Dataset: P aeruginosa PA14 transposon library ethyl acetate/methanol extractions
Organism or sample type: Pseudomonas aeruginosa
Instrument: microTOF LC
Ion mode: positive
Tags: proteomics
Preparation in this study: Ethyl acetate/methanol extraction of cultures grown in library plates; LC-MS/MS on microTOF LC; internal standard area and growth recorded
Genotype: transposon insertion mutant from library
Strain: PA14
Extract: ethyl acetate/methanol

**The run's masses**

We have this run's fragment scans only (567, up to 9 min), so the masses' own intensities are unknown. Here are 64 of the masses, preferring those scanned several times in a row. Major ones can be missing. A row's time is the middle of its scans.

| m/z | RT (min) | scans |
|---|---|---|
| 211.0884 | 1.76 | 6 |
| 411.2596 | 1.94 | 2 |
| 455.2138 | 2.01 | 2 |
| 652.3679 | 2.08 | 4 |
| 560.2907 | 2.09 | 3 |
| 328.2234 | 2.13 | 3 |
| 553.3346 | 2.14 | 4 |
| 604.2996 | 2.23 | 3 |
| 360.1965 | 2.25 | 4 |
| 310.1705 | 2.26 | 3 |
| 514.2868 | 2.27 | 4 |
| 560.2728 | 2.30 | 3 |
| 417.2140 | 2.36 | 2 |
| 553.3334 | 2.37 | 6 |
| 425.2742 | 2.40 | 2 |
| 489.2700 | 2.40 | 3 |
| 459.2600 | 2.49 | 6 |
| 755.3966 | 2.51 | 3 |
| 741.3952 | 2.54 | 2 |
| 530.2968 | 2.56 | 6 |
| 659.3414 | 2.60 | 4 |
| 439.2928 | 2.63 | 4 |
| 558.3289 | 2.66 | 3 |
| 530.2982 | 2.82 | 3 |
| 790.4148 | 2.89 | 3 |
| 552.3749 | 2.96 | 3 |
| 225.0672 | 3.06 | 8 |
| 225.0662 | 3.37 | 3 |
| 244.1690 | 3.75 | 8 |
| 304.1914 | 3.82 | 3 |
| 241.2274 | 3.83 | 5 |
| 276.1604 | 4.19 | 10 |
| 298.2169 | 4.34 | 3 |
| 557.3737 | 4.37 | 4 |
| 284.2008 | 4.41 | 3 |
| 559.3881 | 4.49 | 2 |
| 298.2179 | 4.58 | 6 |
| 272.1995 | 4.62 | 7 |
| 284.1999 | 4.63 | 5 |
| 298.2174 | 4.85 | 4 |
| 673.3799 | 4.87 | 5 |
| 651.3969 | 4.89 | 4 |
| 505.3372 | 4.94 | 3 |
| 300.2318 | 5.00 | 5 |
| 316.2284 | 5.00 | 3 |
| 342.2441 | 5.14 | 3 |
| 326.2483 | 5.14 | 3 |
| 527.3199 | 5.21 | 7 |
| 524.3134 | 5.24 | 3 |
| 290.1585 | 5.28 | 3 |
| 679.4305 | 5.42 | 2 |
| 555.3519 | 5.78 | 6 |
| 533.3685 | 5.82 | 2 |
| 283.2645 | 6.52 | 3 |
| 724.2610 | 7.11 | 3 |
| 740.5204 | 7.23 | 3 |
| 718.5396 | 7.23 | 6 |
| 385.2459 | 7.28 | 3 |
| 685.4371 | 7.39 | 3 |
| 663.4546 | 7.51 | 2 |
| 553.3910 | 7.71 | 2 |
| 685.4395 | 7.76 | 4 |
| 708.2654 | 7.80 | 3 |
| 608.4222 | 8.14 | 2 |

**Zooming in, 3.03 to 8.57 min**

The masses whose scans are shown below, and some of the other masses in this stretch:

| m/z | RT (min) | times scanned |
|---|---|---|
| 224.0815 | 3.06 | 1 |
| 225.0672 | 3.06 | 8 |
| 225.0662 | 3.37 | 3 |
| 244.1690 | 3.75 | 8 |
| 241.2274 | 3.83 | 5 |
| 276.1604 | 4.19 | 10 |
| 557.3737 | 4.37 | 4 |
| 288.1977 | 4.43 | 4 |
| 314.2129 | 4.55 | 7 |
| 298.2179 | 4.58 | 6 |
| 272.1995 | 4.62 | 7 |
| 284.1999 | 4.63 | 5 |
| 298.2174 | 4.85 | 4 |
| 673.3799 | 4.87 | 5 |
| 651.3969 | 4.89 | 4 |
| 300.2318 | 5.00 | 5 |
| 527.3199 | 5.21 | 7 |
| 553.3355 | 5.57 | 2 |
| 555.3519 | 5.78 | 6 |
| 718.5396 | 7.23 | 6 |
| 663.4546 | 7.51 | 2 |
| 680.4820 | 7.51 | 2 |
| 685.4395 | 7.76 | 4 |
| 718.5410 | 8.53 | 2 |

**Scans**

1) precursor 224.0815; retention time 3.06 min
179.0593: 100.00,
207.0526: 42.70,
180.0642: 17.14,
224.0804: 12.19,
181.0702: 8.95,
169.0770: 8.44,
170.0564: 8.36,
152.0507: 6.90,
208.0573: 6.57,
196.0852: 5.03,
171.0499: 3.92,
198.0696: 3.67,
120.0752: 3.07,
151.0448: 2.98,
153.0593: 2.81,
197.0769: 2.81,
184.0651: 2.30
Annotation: Ion C13H10N3O+, likely [M+H]+ of C13H9N3O; structure open. Likely class: Diazanaphthalenes.
Ranked candidates for C13H9N3O [M+H]+:
  phenazine-1-carboxamide, NC(=O)c1cccc2nc3ccccc3nc12: 0.18
  none of these: 0.82
Peak assignments:
  152.0507 C11H6N+ (loss of C2H4N2O)
  169.0770 C11H9N2+ (loss of C2HNO)
  179.0593 C12H7N2+ (loss of CH3NO)
  196.0852 C12H10N3+ (loss of CO)
  224.0804 C13H10N3O+ precursor

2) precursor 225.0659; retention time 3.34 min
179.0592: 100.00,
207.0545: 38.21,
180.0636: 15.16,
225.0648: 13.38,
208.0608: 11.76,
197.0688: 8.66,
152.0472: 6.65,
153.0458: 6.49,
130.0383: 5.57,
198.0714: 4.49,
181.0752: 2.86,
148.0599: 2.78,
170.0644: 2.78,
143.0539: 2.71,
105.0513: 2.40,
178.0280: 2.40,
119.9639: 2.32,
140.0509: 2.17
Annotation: C13H8N2O2, seen as [M+H]+; assigned to phenazine-1-carboxylic acid, O=C(O)c1cccc2nc3ccccc3nc12. Likely class: Diazanaphthalenes.
Ranked candidates for C13H8N2O2 [M+H]+:
  phenazine-1-carboxylic acid, O=C(O)c1cccc2nc3ccccc3nc12: 0.93
  none of these: 0.07
Peak assignments:
  179.0592 C12H7N2+ (loss of CH2O2)
  197.0688 C12H9N2O+ (loss of CO)
  207.0545 C13H7N2O+ (loss of H2O)
  225.0648 C13H9N2O2+ precursor

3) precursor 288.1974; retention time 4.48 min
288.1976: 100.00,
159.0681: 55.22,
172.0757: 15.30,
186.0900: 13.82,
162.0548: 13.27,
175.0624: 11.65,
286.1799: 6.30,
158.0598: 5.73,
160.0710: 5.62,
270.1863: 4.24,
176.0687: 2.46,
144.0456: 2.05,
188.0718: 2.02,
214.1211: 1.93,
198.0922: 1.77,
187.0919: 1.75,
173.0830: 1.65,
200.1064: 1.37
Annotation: Ion formula C18H26NO2+; adduct and structure open. Likely class: Quinolines and derivatives.
Peak assignments:
  158.0598 C10H8NO+
  162.0548 C9H8NO2+
  172.0757 C11H10NO+
  186.0900 C12H12NO+
  270.1863 C18H24NO+ (loss of H2O)
  288.1976 C18H26NO2+ precursor

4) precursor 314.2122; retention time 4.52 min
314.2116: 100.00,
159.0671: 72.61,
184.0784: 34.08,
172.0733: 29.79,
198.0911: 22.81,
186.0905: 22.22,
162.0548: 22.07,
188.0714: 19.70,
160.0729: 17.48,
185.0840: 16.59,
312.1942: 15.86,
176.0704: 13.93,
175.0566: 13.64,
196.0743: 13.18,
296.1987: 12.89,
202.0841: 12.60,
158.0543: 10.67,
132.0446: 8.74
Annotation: Ion C20H28NO2+, likely [M+H]+ of C20H27NO2; structure open. Likely class: Quinolines and derivatives.
Peak assignments:
  132.0446 C8H6NO+
  162.0548 C9H8NO2+
  176.0704 C10H10NO2+
  186.0905 C12H12NO+
  188.0714 C11H10NO2+
  198.0911 C13H12NO+
  202.0841 C12H12NO2+
  296.1987 C20H26NO+ (loss of H2O)
  314.2116 C20H28NO2+ precursor

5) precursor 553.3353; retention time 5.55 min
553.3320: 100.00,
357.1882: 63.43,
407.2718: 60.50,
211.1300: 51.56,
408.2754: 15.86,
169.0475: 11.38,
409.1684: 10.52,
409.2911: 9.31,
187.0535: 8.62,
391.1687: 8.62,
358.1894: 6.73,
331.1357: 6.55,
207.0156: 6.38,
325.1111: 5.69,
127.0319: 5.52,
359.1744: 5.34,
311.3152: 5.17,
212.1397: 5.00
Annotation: Ion C28H50NaO9+, likely [M+Na]+ of C28H50O9; structure open. Likely class: Fatty Acyls.
Ranked candidates for C28H50O9 [M+Na]+:
  CCCCCCC=CCC(CC(=O)OC(CCCCCCC)CC(=O)O)OC1OC(C)C(O)C(O)C1O: 0.12
  CCCCCCCC=CC(CC(=O)O)OC(=O)CC(CCCCCCC)OC1OC(C)C(O)C(O)C1O (in silico): 0.11
  none of these: 0.77
Peak assignments:
  207.0156 C6H7O8+
  211.1300 C10H20NaO3+
  553.3320 C28H50NaO9+ precursor

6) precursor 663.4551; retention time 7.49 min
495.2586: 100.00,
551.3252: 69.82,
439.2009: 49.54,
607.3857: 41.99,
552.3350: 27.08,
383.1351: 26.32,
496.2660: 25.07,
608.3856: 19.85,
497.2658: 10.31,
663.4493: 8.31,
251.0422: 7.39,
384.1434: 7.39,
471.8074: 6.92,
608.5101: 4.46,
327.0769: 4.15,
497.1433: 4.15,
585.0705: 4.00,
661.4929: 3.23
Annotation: [M+H]+ of C42H63O4P; best candidate, uncertain: Tris(2,4-di-tert-butylphenyl)phosphate, CC(C)(C)c1ccc(OP(=O)(Oc2ccc(C(C)(C)C)cc2C(C)(C)C)Oc2ccc(C(C)(C)C)cc2C(C)(C)C)c(C(C)(C)C)c1. Likely class: Organic phosphoric acids and derivatives.
Ranked candidates for C42H63O4P [M+H]+:
  Tris(2,4-di-tert-butylphenyl)phosphate, CC(C)(C)c1ccc(OP(=O)(Oc2ccc(C(C)(C)C)cc2C(C)(C)C)Oc2ccc(C(C)(C)C)cc2C(C)(C)C)c(C(C)(C)C)c1: 0.64
  none of these: 0.36
Peak assignments:
  439.2009 C26H32O4P+
  551.3252 C34H48O4P+
  607.3857 C38H56O4P+ (loss of C4H8)
  663.4493 C42H64O4P+ precursor

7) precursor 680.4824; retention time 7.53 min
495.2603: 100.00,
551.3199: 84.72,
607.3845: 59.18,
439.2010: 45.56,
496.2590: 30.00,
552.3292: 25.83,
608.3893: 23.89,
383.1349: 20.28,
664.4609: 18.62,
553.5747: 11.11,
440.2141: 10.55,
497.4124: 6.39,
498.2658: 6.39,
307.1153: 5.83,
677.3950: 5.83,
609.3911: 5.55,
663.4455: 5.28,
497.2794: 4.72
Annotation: Comes out with scan 6, and together they fit one molecule, C42H63O4P, as [M+H]+ there and [M+NH4]+ here. That would make the ion C42H67NO4P+.
Peak assignments:
  307.1153 C23H15O+
  439.2010 C26H32O4P+
  495.2603 C30H40O4P+
  496.2590 C29H39NO4P+
  497.2794 C30H42O4P+
  552.3292 C33H47NO4P+
  607.3845 C38H56O4P+ (loss of C4H11N)

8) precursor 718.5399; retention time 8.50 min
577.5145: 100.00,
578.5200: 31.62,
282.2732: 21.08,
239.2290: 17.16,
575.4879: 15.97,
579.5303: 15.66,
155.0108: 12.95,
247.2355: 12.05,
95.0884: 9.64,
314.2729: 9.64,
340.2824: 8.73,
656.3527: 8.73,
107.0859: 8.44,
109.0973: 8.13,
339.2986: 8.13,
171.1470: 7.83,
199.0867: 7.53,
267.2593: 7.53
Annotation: Ion formula C39H77NO8P+; adduct and structure open. Likely class: Glycerophospholipids.
Peak assignments:
  107.0859 C8H11+
  340.2824 C20H38NO3+

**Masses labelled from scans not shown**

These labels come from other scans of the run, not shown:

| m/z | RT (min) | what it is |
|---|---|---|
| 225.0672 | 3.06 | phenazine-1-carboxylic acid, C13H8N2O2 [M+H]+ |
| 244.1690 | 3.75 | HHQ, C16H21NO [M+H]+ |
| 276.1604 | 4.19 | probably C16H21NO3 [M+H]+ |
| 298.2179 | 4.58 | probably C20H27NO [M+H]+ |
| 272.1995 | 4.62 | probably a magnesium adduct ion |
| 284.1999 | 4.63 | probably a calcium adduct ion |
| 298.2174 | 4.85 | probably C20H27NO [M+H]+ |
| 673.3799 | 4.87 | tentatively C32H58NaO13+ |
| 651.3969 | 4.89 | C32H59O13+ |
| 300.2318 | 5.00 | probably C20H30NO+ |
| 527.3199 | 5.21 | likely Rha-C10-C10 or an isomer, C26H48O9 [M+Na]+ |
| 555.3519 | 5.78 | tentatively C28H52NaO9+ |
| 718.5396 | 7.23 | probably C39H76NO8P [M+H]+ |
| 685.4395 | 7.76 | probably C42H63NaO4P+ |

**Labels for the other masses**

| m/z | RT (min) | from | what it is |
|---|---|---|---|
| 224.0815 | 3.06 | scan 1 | probably C13H9N3O [M+H]+ |
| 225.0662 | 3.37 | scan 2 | phenazine-1-carboxylic acid, C13H8N2O2 [M+H]+ |
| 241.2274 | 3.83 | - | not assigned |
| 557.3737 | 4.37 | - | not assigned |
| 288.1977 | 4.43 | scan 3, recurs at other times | C18H26NO2+ (perhaps background, or a peak's tail) |
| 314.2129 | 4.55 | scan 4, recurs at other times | probably C20H27NO2 [M+H]+ (perhaps background, or a peak's tail) |
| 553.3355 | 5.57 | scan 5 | probably C28H50O9 [M+Na]+ |
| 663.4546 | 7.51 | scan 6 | tentatively Tris(2,4-di-tert-butylphenyl)phosphate, C42H63O4P [M+H]+, usually a lab contaminant |
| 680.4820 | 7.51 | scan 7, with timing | probably [M+NH4]+ of the molecule that gives 663.4546 (tentatively Tris(2,4-di-tert-butylphenyl)phosphate), usually a lab contaminant |
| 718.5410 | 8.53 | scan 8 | C39H77NO8P+ |

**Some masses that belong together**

- At 7.51 min, 2 masses probably come from one molecule, tentatively Tris(2,4-di-tert-butylphenyl)phosphate (C42H63O4P), usually a lab contaminant: 663.4546 [M+H]+ and 680.4820 [M+NH4]+.